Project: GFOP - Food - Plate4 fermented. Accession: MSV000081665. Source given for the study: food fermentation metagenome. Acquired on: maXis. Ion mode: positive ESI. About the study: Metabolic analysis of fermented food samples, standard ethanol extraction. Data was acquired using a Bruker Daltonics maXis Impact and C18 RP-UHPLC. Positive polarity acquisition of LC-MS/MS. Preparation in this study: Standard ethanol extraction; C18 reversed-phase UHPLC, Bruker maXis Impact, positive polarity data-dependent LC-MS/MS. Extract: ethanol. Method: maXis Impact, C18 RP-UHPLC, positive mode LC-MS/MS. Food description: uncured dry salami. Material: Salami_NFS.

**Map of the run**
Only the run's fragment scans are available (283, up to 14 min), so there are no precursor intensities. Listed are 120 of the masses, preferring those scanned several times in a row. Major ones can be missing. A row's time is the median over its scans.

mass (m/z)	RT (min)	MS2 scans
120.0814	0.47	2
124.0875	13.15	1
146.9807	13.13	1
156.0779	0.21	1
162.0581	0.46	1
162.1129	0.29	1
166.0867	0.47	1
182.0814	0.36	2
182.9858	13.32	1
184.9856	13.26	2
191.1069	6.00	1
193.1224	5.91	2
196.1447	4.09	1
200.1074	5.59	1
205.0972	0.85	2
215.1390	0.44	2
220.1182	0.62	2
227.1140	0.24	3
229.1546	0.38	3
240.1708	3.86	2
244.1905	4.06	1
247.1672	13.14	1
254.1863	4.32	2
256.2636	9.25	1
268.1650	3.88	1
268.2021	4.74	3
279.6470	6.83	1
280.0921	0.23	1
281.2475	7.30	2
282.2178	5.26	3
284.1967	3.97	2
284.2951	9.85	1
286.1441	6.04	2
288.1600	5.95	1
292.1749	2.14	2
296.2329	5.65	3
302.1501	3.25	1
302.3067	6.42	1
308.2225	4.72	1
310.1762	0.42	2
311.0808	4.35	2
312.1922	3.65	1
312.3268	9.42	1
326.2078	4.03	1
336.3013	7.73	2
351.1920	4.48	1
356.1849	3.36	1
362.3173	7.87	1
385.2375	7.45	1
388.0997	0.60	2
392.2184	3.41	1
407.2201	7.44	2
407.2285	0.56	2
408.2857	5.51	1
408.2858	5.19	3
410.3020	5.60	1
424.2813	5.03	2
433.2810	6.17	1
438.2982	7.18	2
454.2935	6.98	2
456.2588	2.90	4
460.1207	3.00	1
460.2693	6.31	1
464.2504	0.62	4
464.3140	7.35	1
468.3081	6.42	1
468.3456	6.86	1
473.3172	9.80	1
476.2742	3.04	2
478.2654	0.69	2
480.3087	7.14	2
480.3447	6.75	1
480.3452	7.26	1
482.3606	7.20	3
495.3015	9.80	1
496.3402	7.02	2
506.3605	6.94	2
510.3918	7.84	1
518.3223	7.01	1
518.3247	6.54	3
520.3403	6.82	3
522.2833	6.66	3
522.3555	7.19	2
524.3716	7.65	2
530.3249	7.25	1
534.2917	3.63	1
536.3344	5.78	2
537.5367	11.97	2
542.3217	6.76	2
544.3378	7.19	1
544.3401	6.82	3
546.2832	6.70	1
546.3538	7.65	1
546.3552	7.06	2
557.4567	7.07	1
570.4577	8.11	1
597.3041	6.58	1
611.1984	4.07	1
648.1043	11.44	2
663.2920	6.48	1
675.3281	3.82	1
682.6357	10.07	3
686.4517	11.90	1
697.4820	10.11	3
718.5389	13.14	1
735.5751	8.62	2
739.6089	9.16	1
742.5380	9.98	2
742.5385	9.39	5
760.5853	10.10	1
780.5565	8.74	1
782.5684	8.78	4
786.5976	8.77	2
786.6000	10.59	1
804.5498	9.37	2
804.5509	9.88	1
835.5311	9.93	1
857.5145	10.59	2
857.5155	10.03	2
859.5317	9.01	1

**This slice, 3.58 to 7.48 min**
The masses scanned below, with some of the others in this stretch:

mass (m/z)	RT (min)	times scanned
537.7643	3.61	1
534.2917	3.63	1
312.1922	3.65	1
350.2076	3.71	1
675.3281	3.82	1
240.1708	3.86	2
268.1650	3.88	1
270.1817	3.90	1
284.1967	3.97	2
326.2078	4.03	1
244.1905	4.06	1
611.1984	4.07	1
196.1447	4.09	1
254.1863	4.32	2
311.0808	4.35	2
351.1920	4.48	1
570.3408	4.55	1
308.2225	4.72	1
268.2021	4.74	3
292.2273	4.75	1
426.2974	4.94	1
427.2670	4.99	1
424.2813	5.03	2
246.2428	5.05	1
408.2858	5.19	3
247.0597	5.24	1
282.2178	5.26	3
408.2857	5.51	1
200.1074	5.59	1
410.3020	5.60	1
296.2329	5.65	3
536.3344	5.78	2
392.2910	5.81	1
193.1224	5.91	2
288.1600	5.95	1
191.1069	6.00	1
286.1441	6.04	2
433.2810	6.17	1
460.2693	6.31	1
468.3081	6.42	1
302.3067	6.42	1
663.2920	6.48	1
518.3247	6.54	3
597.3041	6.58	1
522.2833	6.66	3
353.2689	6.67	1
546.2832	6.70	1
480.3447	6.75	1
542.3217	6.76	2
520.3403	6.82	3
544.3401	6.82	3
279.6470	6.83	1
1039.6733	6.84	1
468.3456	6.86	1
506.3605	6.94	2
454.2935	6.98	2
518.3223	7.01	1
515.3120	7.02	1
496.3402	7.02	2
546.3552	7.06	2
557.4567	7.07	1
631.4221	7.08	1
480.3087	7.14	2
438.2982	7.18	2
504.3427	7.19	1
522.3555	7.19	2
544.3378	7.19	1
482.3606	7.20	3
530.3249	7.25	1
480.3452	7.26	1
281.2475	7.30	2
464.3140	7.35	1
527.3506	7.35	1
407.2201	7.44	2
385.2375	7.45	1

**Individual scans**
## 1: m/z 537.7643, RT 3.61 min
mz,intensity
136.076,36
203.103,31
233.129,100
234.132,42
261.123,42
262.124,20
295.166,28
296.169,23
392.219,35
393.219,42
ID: Not annotated.

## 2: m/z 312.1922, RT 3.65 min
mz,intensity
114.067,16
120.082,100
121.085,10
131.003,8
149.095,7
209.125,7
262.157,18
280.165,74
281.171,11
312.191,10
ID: Fragments with one fitting formula: 120.082 C8H10N+. Commonly read as 120.082 (phenylalanine immonium), though other structures fit.

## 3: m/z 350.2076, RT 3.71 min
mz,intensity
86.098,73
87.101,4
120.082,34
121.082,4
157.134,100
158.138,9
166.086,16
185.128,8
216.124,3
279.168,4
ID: [M+H]+ of C18H27N3O4; probably Ile-Ala-Phe, CCC(C)C(N)C(=O)NC(C)C(=O)NC(Cc1ccccc1)C(=O)O or a near isomer. (p = 0.71). Class: Polypeptides.
Fragment ions: 120.082 C8H10N+ | 157.134 C8H17N2O+ | 166.086 C9H12NO2+ | 185.128 C9H17N2O2+

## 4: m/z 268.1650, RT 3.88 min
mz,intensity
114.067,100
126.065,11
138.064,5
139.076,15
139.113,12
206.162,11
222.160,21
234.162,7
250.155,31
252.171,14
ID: Precursor loses H2O to 250.155, CH2O2 to 222.160. Fragments with one fitting formula: 139.076 C8H11O2+, 114.067 C4H8N3O+.

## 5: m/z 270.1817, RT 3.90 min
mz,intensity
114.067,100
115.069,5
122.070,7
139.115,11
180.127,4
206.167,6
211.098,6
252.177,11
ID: C13H24N3O3+; most likely C13H23N3O3 as [M+H]+. No structure assigned. (p = 0.77).
Fragment ions: 114.067 C4H8N3O+ | 206.167 C12H20N3+ (CH2O2 + H2O lost)

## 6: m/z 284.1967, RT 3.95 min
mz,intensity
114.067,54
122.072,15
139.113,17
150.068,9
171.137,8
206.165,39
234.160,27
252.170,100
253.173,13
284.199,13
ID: C14H26N3O3+; most likely C14H25N3O3 as [M+H]+. No structure assigned.

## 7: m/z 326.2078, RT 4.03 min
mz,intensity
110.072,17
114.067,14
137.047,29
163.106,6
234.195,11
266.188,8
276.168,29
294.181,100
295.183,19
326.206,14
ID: Fragments with one fitting formula: 114.067 C4H8N3O+.

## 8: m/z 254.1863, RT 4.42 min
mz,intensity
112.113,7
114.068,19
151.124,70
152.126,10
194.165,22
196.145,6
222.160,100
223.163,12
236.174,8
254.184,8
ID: C13H24N3O2+; most likely C13H23N3O2 as [M+H]+. No structure assigned. (p = 0.78).
Fragment ions: 112.113 C7H14N+ | 151.124 C9H15N2+ | 194.165 C11H20N3+ (C2H4O2 lost) | 196.145 C10H18N3O+ (C3H6O lost) | 222.160 C12H20N3O+ (CH4O lost)

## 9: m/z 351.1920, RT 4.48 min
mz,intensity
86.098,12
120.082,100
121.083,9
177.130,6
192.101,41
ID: C18H27N2O5+; most likely C18H26N2O5 as [M+H]+. No structure assigned. (p = 0.87). Class: Carboxylic acids and derivatives.
Fragment ions: 120.082 C8H10N+
Candidates for C18H26N2O5 [M+H]+, with the chance of each: CCOC(=O)NC(Cc1ccccc1)C(=O)NC(CC(C)C)C(=O)O, p=7% | CC(C)CC(NC(=O)C(Cc1ccccc1)NC(=O)C(C)O)C(=O)O (in silico), p=6% | none of these, p=87%

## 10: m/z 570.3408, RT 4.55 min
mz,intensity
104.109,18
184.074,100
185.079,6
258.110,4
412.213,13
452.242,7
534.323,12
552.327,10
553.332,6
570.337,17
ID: A weak lead: LPC 18:1;O3, C26H52NO10P, [M+H]+. (p = 0.92).
Fragment ions: 184.074 C5H15NO4P+ | 452.242 C20H39NO8P+ | 534.323 C26H49NO8P+ (2 H2O lost) | 570.337 C26H53NO10P+ precursor

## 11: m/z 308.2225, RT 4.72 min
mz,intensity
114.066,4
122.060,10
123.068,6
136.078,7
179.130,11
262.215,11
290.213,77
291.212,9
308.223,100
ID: C18H30NO3+; most likely C18H29NO3 as [M+H]+. No structure assigned. This scan alone may not settle the call. (p = 0.88).
Fragment ions: 122.060 C7H8NO+ | 290.213 C18H28NO2+ (H2O lost) | 308.223 C18H30NO3+ precursor
Candidates for C18H29NO3 [M+H]+, with the chance of each: 1-hydroxy-12-(5-hydroxy-6-methylpyridin-2-yl)dodecan-6-one, Cc1nc(CCCCCCC(=O)CCCCCO)ccc1O, p=5% | 12-(4-hydroxyanilino)dodecanoic acid, O=C(O)CCCCCCCCCCCNc1ccc(O)cc1, p=3% | O=C(O)CC1(CN2CC3(CCCCC3)CC2=O)CCCCC1, p=3% | none of these, p=89%

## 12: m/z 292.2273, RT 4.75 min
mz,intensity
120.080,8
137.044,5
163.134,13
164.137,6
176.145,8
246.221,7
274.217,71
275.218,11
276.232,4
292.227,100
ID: Formula candidates: C18H30NO2+ 0.59. If right, neutral C18H29NO2, [M+H]+. Assuming C18H30NO2+: assigned product ions: 274.217 C18H28NO+, 176.145 C12H18N+, 120.080 C8H10N+. Precursor loses H2O to 274.217.

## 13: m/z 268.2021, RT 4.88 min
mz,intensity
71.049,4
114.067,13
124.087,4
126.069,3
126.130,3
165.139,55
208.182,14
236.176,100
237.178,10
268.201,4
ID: C14H26N3O2+; most likely C14H25N3O2 as [M+H]+. No structure assigned. (p = 0.82).
Fragment ions: 114.067 C4H8N3O+ | 124.087 C6H10N3+ | 165.139 C10H17N2+ | 208.182 C12H22N3+ (C2H4O2 lost) | 236.176 C13H22N3O+ (CH4O lost) | 268.201 C14H26N3O2+ precursor

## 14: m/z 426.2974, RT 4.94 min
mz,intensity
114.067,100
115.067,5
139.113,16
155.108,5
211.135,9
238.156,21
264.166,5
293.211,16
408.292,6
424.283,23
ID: Formula candidates: C22H40N3O5+ 0.10. Fragments with one fitting formula: 155.108 C9H15O2+.

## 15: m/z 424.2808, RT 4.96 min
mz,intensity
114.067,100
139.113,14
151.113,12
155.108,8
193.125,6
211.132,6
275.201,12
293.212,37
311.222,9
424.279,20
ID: Formula candidates: C22H38N3O5+ 0.44. Fragments with one fitting formula: 151.113 C10H15O+, 139.113 C9H15O+, 114.067 C4H8N3O+.

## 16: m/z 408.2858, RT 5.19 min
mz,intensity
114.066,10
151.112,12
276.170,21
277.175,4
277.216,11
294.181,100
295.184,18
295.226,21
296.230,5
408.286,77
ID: Formula candidates: C22H38N3O4+ 0.89. If right, neutral C22H37N3O4, [M+H]+. Assuming C22H38N3O4+: peaks explained: 294.181 C15H24N3O3+, 276.170 C15H22N3O2+, 151.112 C10H15O+, 114.066 C4H8N3O+.

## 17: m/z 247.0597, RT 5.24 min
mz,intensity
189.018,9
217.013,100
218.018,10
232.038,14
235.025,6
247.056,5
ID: [M+H]+ of C13H10O5, probably Isopimpinellin, COc1c2ccoc2c(OC)c2oc(=O)ccc12. (p = 0.81). Class: Coumarins and derivatives.
Fragment ions: 232.038 C12H8O5+•
Candidates for C13H10O5 [M+H]+, with the chance of each: Isopimpinellin, COc1c2ccoc2c(OC)c2oc(=O)ccc12, p=81% | 4,9-dimethoxyfuro[2,3-g]chromen-6-one, COc1c2ccc(=O)oc2c(OC)c2ccoc12, p=3% | none of these, p=16%

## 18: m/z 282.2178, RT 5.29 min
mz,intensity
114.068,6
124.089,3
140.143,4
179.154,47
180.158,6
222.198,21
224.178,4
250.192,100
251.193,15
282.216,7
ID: C15H28N3O2+; most likely C15H27N3O2 as [M+H]+. No structure assigned. (p = 0.82).
Fragment ions: 179.154 C11H19N2+ | 250.192 C14H24N3O+ (CH4O lost) | 282.216 C15H28N3O2+ precursor

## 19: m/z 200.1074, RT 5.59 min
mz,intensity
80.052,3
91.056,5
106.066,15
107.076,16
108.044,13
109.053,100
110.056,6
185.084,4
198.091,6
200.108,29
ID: [M+H]+ of C13H13NO; a weak lead is 3-(4-methylanilino)phenol, Cc1ccc(Nc2cccc(O)c2)cc1 or something close to it. (p = 0.51). Class: Benzene and substituted derivatives.
Fragment ions: 106.066 C7H8N+ (C6H6O lost) | 108.044 C6H6NO+ (C7H8 lost) | 109.053 C6H7NO+• | 200.108 C13H14NO+ precursor

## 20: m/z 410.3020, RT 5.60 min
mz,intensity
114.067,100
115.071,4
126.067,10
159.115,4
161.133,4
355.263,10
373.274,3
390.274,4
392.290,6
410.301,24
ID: Formula candidates: C22H40N3O4+ 0.85. If right, neutral C22H39N3O4, [M+H]+. Assuming C22H40N3O4+: assigned product ions: 126.067 C5H8N3O+, 114.067 C4H8N3O+.

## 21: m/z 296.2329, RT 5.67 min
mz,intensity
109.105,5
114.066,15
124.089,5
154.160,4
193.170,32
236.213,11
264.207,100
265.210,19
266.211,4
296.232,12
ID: Precursor loses CH4O to 264.207, C2H4O2 to 236.213.

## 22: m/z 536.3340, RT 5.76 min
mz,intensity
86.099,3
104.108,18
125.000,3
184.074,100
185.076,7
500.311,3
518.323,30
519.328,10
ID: C26H51NO8P+; most likely C26H50NO8P as [M+H]+. No structure assigned. (p = 0.81). Class: Glycerophospholipids.
Fragment ions: 104.108 C5H14NO+ | 184.074 C5H15NO4P+

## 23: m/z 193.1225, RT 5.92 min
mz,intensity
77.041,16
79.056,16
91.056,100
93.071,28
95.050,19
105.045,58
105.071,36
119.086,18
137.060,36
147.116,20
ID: Best ion formula, uncertain: C12H17O2+. The call may need more than this one scan. Some main peaks are unassigned, so the spectrum may be mixed.

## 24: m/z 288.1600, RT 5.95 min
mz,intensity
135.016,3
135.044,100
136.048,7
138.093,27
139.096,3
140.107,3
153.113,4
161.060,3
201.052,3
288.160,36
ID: The ion is C17H22NO3+. (p = 0.92). Class: Benzodioxoles. This scan alone may not settle the call.
Fragment ions: 135.044 C8H7O2+ | 288.160 C17H22NO3+ precursor

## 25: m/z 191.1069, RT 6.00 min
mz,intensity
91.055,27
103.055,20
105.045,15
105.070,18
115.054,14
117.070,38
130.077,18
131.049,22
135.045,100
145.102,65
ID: [M+H]+ of C12H14O2, probably Butylphthalide, CCCCC1OC(=O)c2ccccc21. (p = 0.84).
Fragment ions: 91.055 C7H7+ benzyl/tropylium | 103.055 C8H7+ (C4H8O2 lost) | 105.070 C8H9+ (C4H6O2 lost) | 115.054 C9H7+ (C3H8O2 lost) | 117.070 C9H9+ (C3H6O2 lost) | 130.077 C10H10+• | 131.049 C9H7O+ (C3H8O lost) | 135.045 C8H7O2+ from *C1OC(=O)c2ccccc21 | 145.102 C11H13+ (CH2O2 lost)
Candidates for C12H14O2 [M+H]+, with the chance of each: Butylphthalide, CCCCC1OC(=O)c2ccccc21, p=84% | none of these, p=16%

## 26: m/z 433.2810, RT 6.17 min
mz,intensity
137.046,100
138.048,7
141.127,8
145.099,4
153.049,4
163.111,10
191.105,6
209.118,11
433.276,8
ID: Best ion formula, uncertain: C23H37N4O4+. (p = 0.61).
Fragment ions: 137.046 C5H5N4O+ | 163.111 C11H15O+ | 209.118 C12H17O3+

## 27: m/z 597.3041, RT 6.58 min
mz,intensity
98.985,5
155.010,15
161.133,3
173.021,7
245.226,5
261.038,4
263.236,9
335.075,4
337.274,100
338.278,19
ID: A weak lead: LPI 18:2, C27H49O12P, [M+H]+. (p = 0.67).
Fragment ions: 98.985 H4O4P+ | 173.021 C3H10O6P+ | 335.075 C9H20O11P+ | 337.274 C21H37O3+

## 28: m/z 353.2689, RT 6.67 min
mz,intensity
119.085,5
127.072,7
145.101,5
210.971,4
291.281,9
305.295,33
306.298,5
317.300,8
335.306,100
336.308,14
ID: The ion is C21H37O4+. This scan alone may not settle the call. Some main peaks are unassigned, so the spectrum may be mixed.

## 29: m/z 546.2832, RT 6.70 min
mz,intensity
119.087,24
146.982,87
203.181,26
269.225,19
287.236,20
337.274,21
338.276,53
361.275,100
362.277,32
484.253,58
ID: Unassigned.

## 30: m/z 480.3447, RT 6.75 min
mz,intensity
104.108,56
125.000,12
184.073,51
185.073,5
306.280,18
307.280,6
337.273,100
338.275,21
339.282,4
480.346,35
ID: The ion is C24H51NO6P+.

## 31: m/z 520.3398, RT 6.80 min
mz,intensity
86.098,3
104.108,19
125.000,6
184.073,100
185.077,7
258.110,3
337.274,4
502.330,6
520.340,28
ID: [M+H]+ of LPC 18:2, C26H50NO7P (rule-based lipid annotation). The chain is known only by its carbons and double bonds.
Fragment ions: 104.108 C5H14NO+ | 125.000 C2H6O4P+ | 184.073 C5H15NO4P+ | 502.330 C26H49NO6P+ (H2O lost) | 520.340 C26H51NO7P+ precursor

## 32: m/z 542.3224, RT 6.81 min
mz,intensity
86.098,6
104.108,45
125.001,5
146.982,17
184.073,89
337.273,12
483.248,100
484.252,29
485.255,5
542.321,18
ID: Elutes with scan 31, and together they fit one molecule, C26H50NO7P, as [M+H]+ there and [M+Na]+ here. Likely the lipid LPC 18:2 (C26H50NO7P, [M+Na]+). (p = 0.81).
Fragment ions: 104.108 C5H14NO+ | 146.982 C2H5NaO4P+ | 337.273 C19H38NaO3+ | 483.248 C23H41NaO7P+ (C3H9N lost) | 542.321 C26H50NNaO7P+ precursor

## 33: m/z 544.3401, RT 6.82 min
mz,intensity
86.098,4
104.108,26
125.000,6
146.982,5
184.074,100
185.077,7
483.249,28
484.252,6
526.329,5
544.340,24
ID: Likely the lipid LPC 20:4 (C28H50NO7P, [M+H]+). (p = 0.73).
Fragment ions: 104.108 C5H14NO+ | 125.000 C2H6O4P+ | 184.074 C5H15NO4P+ | 526.329 C28H49NO6P+ (H2O lost) | 544.340 C28H51NO7P+ precursor

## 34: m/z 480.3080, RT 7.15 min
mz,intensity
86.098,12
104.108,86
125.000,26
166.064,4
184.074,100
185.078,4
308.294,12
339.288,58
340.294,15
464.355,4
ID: The ion is C23H47NO7P+. (p = 1.00). Class: Glycerophospholipids.
Fragment ions: 104.108 C5H14NO+ | 125.000 C2H6O4P+ | 184.074 C5H15NO4P+

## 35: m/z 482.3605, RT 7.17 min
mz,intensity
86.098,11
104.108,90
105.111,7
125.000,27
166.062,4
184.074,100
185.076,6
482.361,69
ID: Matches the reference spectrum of LPC O-16:0: C24H52NO6P, ion [M+H]+. Class: ether lysophosphatidylcholine.
Fragment ions: 104.108 C5H14NO+ | 125.000 C2H6O4P+ | 184.074 C5H15NO4P+ | 482.361 C24H53NO6P+ precursor

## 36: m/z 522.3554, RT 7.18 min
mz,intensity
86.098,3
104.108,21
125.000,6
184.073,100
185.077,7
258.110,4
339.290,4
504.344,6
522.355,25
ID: [M+H]+ of LPC 18:1, C26H52NO7P (rule-based lipid annotation). Double-bond position and branching are not determined.
Fragment ions: 104.108 C5H14NO+ | 125.000 C2H6O4P+ | 184.073 C5H15NO4P+ | 339.290 C21H39O3+ | 522.355 C26H53NO7P+ precursor

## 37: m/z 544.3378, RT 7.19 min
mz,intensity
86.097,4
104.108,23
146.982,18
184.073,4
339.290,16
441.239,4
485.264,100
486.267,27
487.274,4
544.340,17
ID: Elutes with scan 36, and the two masses fit one molecule, C26H52NO7P, as [M+H]+ there and [M+Na]+ here. The ion is then C26H52NNaO7P+.
Fragment ions: 86.097 C5H12N+ | 104.108 C5H14NO+ | 146.982 C2H5NaO4P+ | 339.290 C21H39O3+ | 485.264 C23H43NaO7P+ (C3H9N lost) | 544.340 C26H52NNaO7P+ precursor

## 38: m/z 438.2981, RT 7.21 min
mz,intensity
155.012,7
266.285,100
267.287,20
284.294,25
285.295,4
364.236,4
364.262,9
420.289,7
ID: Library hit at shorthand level: LPE O-16:1 | C21H44NO6P | [M+H]+. Double-bond position and branching are not determined.
Fragment ions: 155.012 C3H8O5P+ | 266.285 C18H36N+ | 364.262 C18H39NO4P+ (C3H6O2 lost) | 420.289 C21H43NO5P+ (H2O lost)

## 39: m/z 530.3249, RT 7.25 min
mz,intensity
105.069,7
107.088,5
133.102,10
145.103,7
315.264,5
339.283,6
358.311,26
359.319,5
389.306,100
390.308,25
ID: LPE 22:4, C27H48NO7P, [M+H]+; lysophosphatidylethanolamine by its class-specific fragments.
Fragment ions: 105.069 C8H9+ | 133.102 C10H13+ | 358.311 C24H40NO+ | 389.306 C25H41O3+

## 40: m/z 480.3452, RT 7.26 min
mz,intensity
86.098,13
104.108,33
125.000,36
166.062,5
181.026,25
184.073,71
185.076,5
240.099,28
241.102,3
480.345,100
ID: The ion is C24H51NO6P+. (p = 1.00). Class: Glycerophospholipids.
Fragment ions: 104.108 C5H14NO+ | 125.000 C2H6O4P+ | 181.026 C5H10O5P+ | 184.073 C5H15NO4P+ | 480.345 C24H51NO6P+ precursor

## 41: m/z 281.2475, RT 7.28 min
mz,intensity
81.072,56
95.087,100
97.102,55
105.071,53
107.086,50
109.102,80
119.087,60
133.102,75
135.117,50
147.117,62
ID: The ion is C18H33O2+. (p = 1.00). Class: Fatty Acyls.
Fragment ions: 95.087 C7H11+ | 97.102 C7H13+ | 105.071 C8H9+ | 107.086 C8H11+ | 109.102 C8H13+ | 119.087 C9H11+ | 133.102 C10H13+ | 135.117 C10H15+ | 147.117 C11H15+

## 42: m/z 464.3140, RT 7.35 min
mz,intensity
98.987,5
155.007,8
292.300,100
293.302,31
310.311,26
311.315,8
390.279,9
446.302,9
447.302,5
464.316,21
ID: C23H47NO6P+; most likely C23H46NO6P as [M+H]+. No structure assigned. (p = 0.99). Class: Glycerophospholipids.
Fragment ions: 292.300 C20H38N+ | 310.311 C20H40NO+ | 390.279 C20H41NO4P+ (C3H6O2 lost) | 464.316 C23H47NO6P+ precursor
Candidates for C23H46NO6P [M+H]+, with the chance of each: CCCCCC=CCC=CCCCCCCCCNCCOP(=O)(O)OCC(O)CO (in silico), p=14% | none of these, p=86%

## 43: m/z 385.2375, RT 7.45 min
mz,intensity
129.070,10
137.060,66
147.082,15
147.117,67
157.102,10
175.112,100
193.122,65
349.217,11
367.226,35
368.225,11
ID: The ion is C24H33O4+. (p = 1.00).
Fragment ions: 129.070 C10H9+ | 137.060 C8H9O2+ | 147.082 C10H11O+ | 147.117 C11H15+ | 157.102 C12H13+ | 175.112 C12H15O+ | 193.122 C12H17O2+ | 349.217 C24H29O2+ (2 H2O lost)

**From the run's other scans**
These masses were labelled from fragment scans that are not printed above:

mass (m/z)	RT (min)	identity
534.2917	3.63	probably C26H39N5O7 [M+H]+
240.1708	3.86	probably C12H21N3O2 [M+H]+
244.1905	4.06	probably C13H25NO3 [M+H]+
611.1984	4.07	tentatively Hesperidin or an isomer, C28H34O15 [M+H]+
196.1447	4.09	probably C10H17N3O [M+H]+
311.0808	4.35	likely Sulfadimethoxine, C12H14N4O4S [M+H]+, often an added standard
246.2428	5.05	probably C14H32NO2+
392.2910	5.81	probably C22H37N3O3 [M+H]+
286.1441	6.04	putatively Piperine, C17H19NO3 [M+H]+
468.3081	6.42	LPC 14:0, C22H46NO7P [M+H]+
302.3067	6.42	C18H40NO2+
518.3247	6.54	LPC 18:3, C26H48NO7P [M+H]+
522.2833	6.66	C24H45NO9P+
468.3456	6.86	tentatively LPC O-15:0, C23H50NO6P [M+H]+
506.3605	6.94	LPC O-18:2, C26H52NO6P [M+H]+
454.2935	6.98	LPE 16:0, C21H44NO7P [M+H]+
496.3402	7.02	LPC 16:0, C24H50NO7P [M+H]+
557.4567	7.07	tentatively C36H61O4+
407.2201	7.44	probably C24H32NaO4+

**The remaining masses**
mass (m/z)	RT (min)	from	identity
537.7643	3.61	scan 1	unknown
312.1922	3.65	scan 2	unknown
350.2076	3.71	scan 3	likely Ile-Ala-Phe or an isomer, C18H27N3O4 [M+H]+
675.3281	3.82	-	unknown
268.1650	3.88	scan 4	unknown
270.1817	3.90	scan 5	probably C13H23N3O3 [M+H]+
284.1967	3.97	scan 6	probably C14H25N3O3 [M+H]+
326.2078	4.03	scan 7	unknown
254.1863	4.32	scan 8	probably C13H23N3O2 [M+H]+
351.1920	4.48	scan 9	probably C18H26N2O5 [M+H]+
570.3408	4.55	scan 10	tentatively LPC 18:1;O3, C26H52NO10P [M+H]+
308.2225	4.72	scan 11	probably C18H29NO3 [M+H]+
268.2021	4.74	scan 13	probably C14H25N3O2 [M+H]+
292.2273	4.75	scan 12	unknown
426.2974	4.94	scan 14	unknown
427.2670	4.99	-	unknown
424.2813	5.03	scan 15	unknown
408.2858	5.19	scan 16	unknown
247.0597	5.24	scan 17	likely Isopimpinellin, C13H10O5 [M+H]+
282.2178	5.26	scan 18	probably C15H27N3O2 [M+H]+
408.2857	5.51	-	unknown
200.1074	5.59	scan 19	tentatively 3-(4-methylanilino)phenol or an isomer, C13H13NO [M+H]+
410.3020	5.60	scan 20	unknown
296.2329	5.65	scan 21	unknown
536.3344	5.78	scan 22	probably C26H50NO8P [M+H]+
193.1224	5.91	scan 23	tentatively C12H17O2+ (the spectrum may be mixed)
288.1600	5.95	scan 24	probably C17H22NO3+
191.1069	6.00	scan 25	likely Butylphthalide, C12H14O2 [M+H]+
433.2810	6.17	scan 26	tentatively C23H37N4O4+
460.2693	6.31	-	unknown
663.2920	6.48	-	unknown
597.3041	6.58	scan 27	tentatively LPI 18:2, C27H49O12P [M+H]+
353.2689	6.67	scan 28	probably C21H37O4+ (the spectrum may be mixed)
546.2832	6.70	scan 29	unknown
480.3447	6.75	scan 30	probably C24H51NO6P+
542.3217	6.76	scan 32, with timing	probably [M+Na]+ of the molecule that gives 520.3403 (LPC 18:2)
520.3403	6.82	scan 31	LPC 18:2, C26H50NO7P [M+H]+
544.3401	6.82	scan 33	likely LPC 20:4, C28H50NO7P [M+H]+
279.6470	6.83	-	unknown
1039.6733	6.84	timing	probably [2M+H]+ of the molecule that gives 520.3403 (LPC 18:2)
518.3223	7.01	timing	probably [M+Na]+ of the molecule that gives 496.3402 (LPC 16:0)
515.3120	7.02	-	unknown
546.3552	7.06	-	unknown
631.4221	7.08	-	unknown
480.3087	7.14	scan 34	C23H47NO7P+
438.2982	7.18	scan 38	putatively LPE O-16:1, C21H44NO6P [M+H]+
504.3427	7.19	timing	probably [M+Na]+ of the molecule that gives 482.3606 (putatively LPC O-16:0)
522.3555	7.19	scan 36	LPC 18:1, C26H52NO7P [M+H]+
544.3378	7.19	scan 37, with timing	probably [M+Na]+ of the molecule that gives 522.3555 (LPC 18:1)
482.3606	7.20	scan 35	putatively LPC O-16:0, C24H52NO6P [M+H]+
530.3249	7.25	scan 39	LPE 22:4, C27H48NO7P [M+H]+
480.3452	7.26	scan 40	C24H51NO6P+
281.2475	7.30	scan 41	C18H33O2+
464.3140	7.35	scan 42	probably C23H46NO6P [M+H]+
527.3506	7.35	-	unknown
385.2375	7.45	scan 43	C24H33O4+

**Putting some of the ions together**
- At 6.82 min, 3 masses probably come from one molecule, LPC 18:2 (C26H50NO7P): 520.3403 [M+H]+, 542.3217 [M+Na]+ and 1039.6733 [2M+H]+.
- At 7.02 min, 2 masses probably come from one molecule, LPC 16:0 (C24H50NO7P): 496.3402 [M+H]+ and 518.3223 [M+Na]+.
- At 7.19 min, 2 masses probably come from one molecule, LPC 18:1 (C26H52NO7P): 522.3555 [M+H]+ and 544.3378 [M+Na]+.
- At 7.20 min, 2 masses probably come from one molecule, putatively LPC O-16:0 (C24H52NO6P): 482.3606 [M+H]+ and 504.3427 [M+Na]+.